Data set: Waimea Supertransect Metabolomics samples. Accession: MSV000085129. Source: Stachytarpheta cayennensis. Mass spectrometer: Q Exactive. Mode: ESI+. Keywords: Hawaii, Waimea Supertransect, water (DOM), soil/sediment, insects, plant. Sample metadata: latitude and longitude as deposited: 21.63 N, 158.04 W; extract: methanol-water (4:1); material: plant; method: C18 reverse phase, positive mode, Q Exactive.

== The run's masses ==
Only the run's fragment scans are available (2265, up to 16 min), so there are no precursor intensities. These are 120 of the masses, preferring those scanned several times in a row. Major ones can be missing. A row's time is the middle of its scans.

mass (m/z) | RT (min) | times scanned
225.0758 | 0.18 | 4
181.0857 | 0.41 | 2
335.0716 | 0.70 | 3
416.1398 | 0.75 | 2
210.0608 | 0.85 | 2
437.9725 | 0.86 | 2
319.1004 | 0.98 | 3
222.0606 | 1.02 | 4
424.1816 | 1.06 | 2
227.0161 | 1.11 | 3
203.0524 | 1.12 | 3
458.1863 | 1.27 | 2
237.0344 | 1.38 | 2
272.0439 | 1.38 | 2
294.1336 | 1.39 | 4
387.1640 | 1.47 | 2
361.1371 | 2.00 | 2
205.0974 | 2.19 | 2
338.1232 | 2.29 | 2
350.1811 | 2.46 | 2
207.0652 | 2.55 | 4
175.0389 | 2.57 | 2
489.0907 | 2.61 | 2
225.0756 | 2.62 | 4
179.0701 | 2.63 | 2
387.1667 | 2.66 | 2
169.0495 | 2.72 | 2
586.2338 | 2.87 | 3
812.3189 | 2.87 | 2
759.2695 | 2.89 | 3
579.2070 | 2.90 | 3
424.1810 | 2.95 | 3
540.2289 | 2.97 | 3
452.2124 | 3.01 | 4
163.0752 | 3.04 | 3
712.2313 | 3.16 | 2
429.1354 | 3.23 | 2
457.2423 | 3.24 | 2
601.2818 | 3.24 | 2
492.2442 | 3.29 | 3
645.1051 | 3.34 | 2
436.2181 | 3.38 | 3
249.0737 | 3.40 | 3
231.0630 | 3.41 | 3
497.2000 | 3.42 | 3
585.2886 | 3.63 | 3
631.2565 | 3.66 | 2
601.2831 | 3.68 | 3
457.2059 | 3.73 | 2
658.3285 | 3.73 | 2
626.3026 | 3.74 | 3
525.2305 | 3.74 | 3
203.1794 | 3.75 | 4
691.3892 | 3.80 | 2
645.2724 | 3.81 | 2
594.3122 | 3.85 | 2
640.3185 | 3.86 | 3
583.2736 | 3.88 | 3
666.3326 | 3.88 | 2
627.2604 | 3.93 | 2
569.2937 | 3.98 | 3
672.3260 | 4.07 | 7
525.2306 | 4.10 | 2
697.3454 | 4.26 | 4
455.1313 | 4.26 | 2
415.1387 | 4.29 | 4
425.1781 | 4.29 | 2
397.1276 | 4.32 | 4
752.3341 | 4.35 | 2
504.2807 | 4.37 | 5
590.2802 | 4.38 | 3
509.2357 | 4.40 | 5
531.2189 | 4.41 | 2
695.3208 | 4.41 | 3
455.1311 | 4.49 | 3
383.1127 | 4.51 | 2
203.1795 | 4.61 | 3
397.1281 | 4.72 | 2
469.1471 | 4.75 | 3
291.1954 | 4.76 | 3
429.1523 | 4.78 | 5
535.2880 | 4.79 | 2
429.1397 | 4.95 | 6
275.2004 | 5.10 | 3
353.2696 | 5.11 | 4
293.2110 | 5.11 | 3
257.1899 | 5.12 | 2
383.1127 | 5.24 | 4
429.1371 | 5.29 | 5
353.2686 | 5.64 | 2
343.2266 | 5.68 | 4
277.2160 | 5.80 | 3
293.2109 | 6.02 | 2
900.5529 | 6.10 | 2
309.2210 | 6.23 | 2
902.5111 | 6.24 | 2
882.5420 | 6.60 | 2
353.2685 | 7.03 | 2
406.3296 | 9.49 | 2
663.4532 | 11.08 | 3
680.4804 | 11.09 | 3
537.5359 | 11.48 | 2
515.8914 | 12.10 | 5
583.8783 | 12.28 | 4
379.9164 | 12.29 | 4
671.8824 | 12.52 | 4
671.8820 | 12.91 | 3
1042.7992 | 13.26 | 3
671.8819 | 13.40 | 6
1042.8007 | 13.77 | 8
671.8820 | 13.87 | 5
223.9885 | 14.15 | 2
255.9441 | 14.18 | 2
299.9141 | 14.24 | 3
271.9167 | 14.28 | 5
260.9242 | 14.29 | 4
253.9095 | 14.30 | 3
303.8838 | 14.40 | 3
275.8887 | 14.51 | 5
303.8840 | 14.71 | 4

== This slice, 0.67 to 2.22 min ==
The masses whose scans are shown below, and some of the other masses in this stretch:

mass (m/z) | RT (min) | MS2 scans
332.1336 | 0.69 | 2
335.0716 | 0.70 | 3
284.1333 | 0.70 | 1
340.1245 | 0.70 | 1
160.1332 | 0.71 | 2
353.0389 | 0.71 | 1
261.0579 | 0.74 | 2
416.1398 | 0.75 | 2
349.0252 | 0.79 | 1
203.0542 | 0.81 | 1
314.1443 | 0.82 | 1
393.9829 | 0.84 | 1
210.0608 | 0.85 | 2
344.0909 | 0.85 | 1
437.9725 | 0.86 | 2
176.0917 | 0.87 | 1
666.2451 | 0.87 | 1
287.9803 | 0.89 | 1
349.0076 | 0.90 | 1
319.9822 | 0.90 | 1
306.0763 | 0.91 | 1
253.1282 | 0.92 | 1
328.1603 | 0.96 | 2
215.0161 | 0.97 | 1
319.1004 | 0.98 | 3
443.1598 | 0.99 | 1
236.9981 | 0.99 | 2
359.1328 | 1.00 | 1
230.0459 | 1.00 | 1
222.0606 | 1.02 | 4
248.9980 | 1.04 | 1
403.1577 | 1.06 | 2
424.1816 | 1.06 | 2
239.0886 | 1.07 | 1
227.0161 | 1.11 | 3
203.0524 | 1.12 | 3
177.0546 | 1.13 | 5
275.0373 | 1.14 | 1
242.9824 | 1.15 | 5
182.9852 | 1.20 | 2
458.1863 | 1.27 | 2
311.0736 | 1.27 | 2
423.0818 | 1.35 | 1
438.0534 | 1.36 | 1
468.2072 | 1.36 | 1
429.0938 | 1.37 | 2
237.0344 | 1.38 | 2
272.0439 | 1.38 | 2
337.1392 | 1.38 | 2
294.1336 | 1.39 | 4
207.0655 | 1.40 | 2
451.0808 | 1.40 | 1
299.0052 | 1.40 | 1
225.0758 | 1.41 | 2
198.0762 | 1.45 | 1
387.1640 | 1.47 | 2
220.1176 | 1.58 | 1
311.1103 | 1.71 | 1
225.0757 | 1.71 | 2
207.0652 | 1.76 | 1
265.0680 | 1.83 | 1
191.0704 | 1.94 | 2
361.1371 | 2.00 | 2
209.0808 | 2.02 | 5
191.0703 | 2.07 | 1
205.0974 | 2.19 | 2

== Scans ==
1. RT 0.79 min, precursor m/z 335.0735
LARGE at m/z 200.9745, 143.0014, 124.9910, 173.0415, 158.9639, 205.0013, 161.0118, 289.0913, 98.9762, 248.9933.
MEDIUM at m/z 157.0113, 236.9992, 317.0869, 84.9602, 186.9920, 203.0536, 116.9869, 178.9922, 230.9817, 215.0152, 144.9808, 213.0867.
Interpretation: Composition C11H20KO9+; not identified further. This ion alone may not settle the call.

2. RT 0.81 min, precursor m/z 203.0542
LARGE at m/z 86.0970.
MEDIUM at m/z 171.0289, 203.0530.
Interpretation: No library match. No confident formula. Losses from the precursor: CH4O to 171.0289. By mass alone: 171.0289 C7H7O5+.

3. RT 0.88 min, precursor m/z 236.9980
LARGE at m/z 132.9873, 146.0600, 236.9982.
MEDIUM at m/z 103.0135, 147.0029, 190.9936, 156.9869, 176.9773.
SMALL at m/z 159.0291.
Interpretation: Reads as inorganic or metal-containing ion. A better scan would help confirm this.

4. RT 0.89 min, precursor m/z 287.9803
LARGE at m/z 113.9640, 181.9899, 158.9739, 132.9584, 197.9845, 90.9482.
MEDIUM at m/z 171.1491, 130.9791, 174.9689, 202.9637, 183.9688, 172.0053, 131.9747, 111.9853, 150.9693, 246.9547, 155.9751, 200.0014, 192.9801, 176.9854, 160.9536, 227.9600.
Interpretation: Reads as inorganic or metal-containing ion.

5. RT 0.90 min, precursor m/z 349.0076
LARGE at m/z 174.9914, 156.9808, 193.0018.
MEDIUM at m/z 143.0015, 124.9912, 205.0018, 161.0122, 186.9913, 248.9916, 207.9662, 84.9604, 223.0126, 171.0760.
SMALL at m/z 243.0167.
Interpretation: Reads as metal adduct ion.

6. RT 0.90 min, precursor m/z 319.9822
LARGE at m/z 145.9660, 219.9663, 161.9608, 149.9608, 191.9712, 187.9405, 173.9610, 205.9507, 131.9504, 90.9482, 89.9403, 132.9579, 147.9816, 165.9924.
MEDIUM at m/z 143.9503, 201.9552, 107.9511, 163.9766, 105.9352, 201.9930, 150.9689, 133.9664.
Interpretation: Reads as inorganic or metal-containing ion.

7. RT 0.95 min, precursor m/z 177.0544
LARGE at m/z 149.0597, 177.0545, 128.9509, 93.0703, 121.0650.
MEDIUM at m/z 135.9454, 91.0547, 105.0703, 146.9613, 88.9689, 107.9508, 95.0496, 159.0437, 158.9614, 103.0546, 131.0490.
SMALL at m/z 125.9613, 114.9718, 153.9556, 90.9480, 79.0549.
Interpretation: Best ion formula, uncertain: C10H9O3+.
Peak formulas, by exact mass: 177.0545 C10H9O3+ precursor; 159.0437 C10H7O2+ (H2O lost); 149.0597 C9H9O2+ (CO lost); 131.0490 C9H7O+ (CH2O2 lost); 121.0650 C8H9O+ (C2O2 lost); 105.0703 C8H9+ (C2O3 lost); 103.0546 C8H7+ (C2H2O3 lost); 95.0496 C6H7O+ (C4H2O2 lost); 93.0703 C7H9+ (C3O3 lost); 91.0547 C7H7+ (C3H2O3 lost); 79.0549 C6H7+ (C4H2O3 lost)

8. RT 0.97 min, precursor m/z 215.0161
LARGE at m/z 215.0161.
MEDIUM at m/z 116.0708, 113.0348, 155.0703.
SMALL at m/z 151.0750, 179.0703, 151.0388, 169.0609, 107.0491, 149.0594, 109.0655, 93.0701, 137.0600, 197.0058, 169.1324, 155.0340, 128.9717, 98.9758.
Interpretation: Best ion formula, uncertain: C6H8NaO7+.

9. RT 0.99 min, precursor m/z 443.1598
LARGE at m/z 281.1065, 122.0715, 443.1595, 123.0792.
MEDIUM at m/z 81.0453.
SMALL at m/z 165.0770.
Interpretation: Best ion formula, uncertain: C18H27N4O7S+.
Peak formulas, by exact mass: 443.1595 C18H27N4O7S+ precursor; 281.1065 C12H17N4O2S+; 123.0792 C6H9N3+•; 122.0715 C6H8N3+; 81.0453 C4H5N2+
Chance of each structure for C18H26N4O7S [M+H]+: Cc1ncc(Cn2c(C)c(CCOC3OC(CO)C(O)C(O)C3O)sc2=O)c(N)n1 (in silico) 0.17; other 0.83

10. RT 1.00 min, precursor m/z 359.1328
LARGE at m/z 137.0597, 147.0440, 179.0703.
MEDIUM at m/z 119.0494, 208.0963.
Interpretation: C16H23O9+; most likely C16H22O9 as [M+H]+. No structure assigned.
Peak formulas, by exact mass: 179.0703 C10H11O3+; 147.0440 C9H7O2+; 137.0597 C8H9O2+; 119.0494 C8H7O+

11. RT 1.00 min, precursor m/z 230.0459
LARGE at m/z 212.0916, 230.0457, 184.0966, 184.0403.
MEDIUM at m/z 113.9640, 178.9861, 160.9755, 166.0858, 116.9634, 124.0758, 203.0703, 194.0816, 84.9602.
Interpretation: Reads as iron adduct ion (FeC6H14N4O2+).

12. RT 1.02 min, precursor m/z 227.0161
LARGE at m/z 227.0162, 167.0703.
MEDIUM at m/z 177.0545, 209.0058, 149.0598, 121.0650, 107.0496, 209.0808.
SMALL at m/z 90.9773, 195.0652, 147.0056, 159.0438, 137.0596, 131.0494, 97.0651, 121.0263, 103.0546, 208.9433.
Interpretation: Best ion formula, uncertain: C7H8NaO7+.

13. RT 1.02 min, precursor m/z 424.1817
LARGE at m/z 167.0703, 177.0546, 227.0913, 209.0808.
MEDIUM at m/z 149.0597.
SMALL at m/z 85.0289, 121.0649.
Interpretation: C17H30NO11+; most likely C17H26O11 as [M+NH4]+. No structure assigned.
Peak formulas, by exact mass: 227.0913 C11H15O5+; 209.0808 C11H13O4+; 177.0546 C10H9O3+; 167.0703 C9H11O3+; 149.0597 C9H9O2+; 121.0649 C8H9O+; 85.0289 C4H5O2+
Chance of each structure for C17H26O11 [M+NH4]+: COc1cc(C(O)C(O)CO)cc(OC)c1OC1OC(CO)C(O)C(O)C1O 0.15; COc1cc(C(O)C(CO)OC2OC(CO)C(O)C(O)C2O)cc(OC)c1O 0.13; COc1cc(C(OC2OC(CO)C(O)C(O)C2O)C(O)CO)cc(OC)c1O 0.12; COc1cc(C(O)C(O)COC2OC(CO)C(O)C(O)C2O)cc(OC)c1O 0.03; other 0.57

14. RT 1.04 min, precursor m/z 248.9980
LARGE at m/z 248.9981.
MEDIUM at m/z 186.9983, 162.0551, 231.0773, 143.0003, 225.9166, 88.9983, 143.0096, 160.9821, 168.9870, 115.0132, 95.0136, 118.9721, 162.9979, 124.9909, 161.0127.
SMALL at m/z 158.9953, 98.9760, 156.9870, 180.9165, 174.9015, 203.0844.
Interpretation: Reads as inorganic or metal-containing ion. A better scan would help confirm this.

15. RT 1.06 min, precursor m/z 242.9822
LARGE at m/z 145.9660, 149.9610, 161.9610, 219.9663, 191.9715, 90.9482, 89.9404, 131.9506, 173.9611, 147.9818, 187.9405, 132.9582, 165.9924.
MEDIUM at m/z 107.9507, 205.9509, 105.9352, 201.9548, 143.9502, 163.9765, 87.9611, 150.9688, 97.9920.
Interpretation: Reads as inorganic or metal-containing ion.

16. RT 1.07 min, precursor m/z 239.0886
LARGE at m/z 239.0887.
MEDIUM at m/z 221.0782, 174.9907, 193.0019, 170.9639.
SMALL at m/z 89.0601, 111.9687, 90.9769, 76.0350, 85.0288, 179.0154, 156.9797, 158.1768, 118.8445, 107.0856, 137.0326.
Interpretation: Best ion formula, uncertain: C10H16NaO5+. This ion alone may not settle the call.

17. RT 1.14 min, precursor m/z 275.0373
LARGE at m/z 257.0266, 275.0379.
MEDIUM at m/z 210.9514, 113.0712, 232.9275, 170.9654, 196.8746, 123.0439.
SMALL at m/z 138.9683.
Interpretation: C8H12NaO9+; most likely C8H12O9 as [M+Na]+. No structure assigned.
Peak formulas, by exact mass: 275.0379 C8H12NaO9+ precursor; 257.0266 C8H10NaO8+ (H2O lost); 123.0439 C7H7O2+

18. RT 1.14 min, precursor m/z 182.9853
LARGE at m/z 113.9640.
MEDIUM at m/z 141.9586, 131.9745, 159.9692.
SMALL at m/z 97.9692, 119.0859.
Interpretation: Reads as inorganic or metal-containing ion. A better scan would help confirm this.

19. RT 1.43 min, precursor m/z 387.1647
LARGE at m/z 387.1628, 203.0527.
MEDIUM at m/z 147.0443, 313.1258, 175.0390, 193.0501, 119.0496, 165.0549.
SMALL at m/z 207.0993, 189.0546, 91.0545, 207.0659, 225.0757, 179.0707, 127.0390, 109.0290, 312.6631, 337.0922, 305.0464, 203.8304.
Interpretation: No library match. No confident formula. By mass alone: 127.0390 C6H7O3+, 109.0290 C6H5O2+, 91.0545 C7H7+.

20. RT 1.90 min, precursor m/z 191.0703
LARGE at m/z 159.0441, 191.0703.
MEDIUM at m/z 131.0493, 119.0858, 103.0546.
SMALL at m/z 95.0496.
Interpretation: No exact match. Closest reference: Sinapyl alcohol, COc1cc(C=CCO)cc(OC)c1O ([M+H-H2O]+ 193.0859), shifted by -2.0157 (-H2). That gives C11H11O3+. The formula is firmer than the structure.
Peak formulas, by exact mass: 191.0703 C11H11O3+ precursor; 159.0441 C10H7O2+ (CH4O lost); 131.0493 C9H7O+ (C2H4O2 lost); 119.0858 C9H11+ (C2O3 lost); 103.0546 C8H7+ (C3H4O3 lost); 95.0496 C6H7O+ (C5H4O2 lost)

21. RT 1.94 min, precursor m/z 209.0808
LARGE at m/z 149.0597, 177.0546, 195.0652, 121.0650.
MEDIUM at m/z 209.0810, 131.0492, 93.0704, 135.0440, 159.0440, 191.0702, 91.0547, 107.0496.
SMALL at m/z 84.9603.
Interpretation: Composition C11H13O4+; not identified further.
Peak formulas, by exact mass: 209.0810 C11H13O4+ precursor; 195.0652 C10H11O4+ (CH2 lost); 191.0702 C11H11O3+ (H2O lost); 177.0546 C10H9O3+ (CH4O lost); 159.0440 C10H7O2+; 149.0597 C9H9O2+ (C2H4O2 lost); 135.0440 C8H7O2+ (C3H6O2 lost); 131.0492 C9H7O+ (C2H6O3 lost); 121.0650 C8H9O+ (C3H4O3 lost); 107.0496 C7H7O+; 93.0704 C7H9+; 91.0547 C7H7+

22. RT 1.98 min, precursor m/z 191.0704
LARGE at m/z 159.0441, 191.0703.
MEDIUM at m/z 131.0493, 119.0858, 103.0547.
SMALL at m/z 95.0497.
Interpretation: Level 3: related to the [M+H-H2O]+ ion of Sinapyl alcohol, COc1cc(C=CCO)cc(OC)c1O, with -H2 (-2.0157 Da). That gives C11H11O3+. The formula is firmer than the structure.
Peak formulas, by exact mass: 191.0703 C11H11O3+ precursor; 159.0441 C10H7O2+ (CH4O lost); 131.0493 C9H7O+ (C2H4O2 lost); 119.0858 C9H11+ (C2O3 lost); 103.0547 C8H7+ (C3H4O3 lost); 95.0497 C6H7O+ (C5H4O2 lost)

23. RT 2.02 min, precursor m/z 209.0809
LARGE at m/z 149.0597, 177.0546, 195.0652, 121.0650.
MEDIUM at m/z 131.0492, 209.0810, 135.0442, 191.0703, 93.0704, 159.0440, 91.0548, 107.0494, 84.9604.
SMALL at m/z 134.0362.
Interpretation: Composition C11H13O4+; not identified further.
Peak formulas, by exact mass: 209.0810 C11H13O4+ precursor; 195.0652 C10H11O4+ (CH2 lost); 191.0703 C11H11O3+ (H2O lost); 177.0546 C10H9O3+ (CH4O lost); 159.0440 C10H7O2+; 149.0597 C9H9O2+ (C2H4O2 lost); 135.0442 C8H7O2+ (C3H6O2 lost); 131.0492 C9H7O+ (C2H6O3 lost); 121.0650 C8H9O+ (C3H4O3 lost); 107.0494 C7H7O+; 93.0704 C7H9+; 91.0548 C7H7+

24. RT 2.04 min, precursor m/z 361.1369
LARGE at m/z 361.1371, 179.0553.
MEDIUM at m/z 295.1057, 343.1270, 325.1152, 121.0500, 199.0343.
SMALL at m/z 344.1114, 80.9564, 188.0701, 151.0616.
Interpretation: Composition C16H22N2NaO6+; not identified further. This ion alone may not settle the call.
Peak formulas, by exact mass: 361.1371 C16H22N2NaO6+ precursor; 344.1114 C16H19NNaO6+ (NH3 lost); 343.1270 C16H20N2NaO5+ (H2O lost); 199.0343 C7H7N2O5+; 188.0701 C11H10NO2+; 179.0553 C6H11O6+; 121.0500 C4H9O4+

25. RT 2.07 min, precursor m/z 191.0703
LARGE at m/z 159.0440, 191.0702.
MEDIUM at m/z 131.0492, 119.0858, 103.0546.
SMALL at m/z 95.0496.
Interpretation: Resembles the [M+H-H2O]+ spectrum of Sinapyl alcohol (COc1cc(C=CCO)cc(OC)c1O, m/z 193.0859); the precursor differs by -H2. That gives C11H11O3+. The scaffold is a hypothesis.
Peak formulas, by exact mass: 191.0702 C11H11O3+ precursor; 159.0440 C10H7O2+ (CH4O lost); 131.0492 C9H7O+ (C2H4O2 lost); 119.0858 C9H11+ (C2O3 lost); 103.0546 C8H7+ (C3H4O3 lost); 95.0496 C6H7O+ (C5H4O2 lost)

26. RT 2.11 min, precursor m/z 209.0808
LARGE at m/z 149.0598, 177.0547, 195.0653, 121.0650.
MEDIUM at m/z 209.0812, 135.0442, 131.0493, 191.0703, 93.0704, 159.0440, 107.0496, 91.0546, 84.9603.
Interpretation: Composition C11H13O4+; not identified further.
Peak formulas, by exact mass: 209.0812 C11H13O4+ precursor; 195.0653 C10H11O4+ (CH2 lost); 191.0703 C11H11O3+ (H2O lost); 177.0547 C10H9O3+ (CH4O lost); 159.0440 C10H7O2+; 149.0598 C9H9O2+ (C2H4O2 lost); 135.0442 C8H7O2+ (C3H6O2 lost); 131.0493 C9H7O+ (C2H6O3 lost); 121.0650 C8H9O+ (C3H4O3 lost); 107.0496 C7H7O+; 93.0704 C7H9+; 91.0546 C7H7+

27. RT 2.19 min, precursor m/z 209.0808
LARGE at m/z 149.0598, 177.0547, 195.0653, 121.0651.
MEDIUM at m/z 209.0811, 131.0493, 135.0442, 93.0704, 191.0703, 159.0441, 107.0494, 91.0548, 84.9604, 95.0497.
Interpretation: Composition C11H13O4+; not identified further.
Peak formulas, by exact mass: 209.0811 C11H13O4+ precursor; 195.0653 C10H11O4+ (CH2 lost); 191.0703 C11H11O3+ (H2O lost); 177.0547 C10H9O3+ (CH4O lost); 159.0441 C10H7O2+; 149.0598 C9H9O2+ (C2H4O2 lost); 135.0442 C8H7O2+ (C3H6O2 lost); 131.0493 C9H7O+ (C2H6O3 lost); 121.0651 C8H9O+ (C3H4O3 lost); 107.0494 C7H7O+; 95.0497 C6H7O+; 93.0704 C7H9+; 91.0548 C7H7+

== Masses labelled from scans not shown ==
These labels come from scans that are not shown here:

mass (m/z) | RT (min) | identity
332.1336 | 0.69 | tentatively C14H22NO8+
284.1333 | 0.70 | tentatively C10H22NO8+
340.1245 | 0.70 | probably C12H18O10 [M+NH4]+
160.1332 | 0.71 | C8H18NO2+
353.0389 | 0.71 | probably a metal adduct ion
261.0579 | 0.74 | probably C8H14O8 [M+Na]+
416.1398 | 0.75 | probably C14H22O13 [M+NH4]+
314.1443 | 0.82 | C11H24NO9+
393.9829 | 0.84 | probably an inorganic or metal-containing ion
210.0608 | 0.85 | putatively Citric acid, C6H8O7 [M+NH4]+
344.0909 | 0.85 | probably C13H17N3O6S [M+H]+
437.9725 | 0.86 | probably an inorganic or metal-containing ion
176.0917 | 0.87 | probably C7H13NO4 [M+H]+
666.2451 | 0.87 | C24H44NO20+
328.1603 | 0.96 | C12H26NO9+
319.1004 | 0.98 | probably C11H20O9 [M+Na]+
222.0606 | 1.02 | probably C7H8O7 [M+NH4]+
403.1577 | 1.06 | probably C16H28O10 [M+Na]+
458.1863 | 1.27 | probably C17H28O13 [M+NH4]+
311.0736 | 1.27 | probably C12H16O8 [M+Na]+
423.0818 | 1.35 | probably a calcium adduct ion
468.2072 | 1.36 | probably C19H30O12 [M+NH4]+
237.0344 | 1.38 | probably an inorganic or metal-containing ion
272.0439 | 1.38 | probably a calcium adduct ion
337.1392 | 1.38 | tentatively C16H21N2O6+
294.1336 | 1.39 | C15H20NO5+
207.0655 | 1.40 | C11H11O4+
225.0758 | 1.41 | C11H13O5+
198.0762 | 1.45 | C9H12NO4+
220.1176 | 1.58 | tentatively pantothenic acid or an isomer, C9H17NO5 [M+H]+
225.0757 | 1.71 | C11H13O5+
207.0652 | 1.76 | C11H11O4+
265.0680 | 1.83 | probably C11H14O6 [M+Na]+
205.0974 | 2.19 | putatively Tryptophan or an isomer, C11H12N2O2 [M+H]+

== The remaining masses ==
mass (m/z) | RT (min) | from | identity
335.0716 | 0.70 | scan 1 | probably C11H20KO9+
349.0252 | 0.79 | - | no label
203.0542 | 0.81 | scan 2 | no label
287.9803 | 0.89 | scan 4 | probably an inorganic or metal-containing ion
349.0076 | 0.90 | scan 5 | probably a metal adduct ion
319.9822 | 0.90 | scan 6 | probably an inorganic or metal-containing ion
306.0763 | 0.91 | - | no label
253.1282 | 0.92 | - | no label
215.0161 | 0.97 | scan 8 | tentatively C6H8NaO7+
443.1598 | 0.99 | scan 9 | tentatively C18H27N4O7S+
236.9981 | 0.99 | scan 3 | probably an inorganic or metal-containing ion
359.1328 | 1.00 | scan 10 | probably C16H22O9 [M+H]+
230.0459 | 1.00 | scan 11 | probably an iron adduct ion
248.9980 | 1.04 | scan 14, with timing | probably [M+2Na-H]+ of the molecule that gives 222.0606 (C7H8O7)
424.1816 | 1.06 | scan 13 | probably C17H26O11 [M+NH4]+
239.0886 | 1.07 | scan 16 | tentatively C10H16NaO5+
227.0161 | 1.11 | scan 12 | tentatively C7H8NaO7+
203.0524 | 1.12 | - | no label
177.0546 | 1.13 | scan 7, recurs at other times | tentatively C10H9O3+ (perhaps background, or a peak's tail)
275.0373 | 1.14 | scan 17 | probably C8H12O9 [M+Na]+
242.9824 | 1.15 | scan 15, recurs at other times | probably an inorganic or metal-containing ion (perhaps background, or a peak's tail)
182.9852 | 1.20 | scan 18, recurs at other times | probably an inorganic or metal-containing ion (perhaps background, or a peak's tail)
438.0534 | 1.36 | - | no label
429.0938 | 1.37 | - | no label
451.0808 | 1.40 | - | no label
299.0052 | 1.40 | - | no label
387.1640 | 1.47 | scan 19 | no label
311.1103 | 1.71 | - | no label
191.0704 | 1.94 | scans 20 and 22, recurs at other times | C11H11O3+ (perhaps background, or a peak's tail)
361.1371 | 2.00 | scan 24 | probably C16H22N2NaO6+
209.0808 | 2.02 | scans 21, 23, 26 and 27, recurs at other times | C11H13O4+ (perhaps background, or a peak's tail)
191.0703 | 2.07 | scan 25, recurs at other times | C11H11O3+ (perhaps background, or a peak's tail)

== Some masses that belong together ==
- At 1.02 min, 2 masses probably come from one molecule, C7H8O7: 222.0606 [M+NH4]+ and 248.9980 [M+2Na-H]+.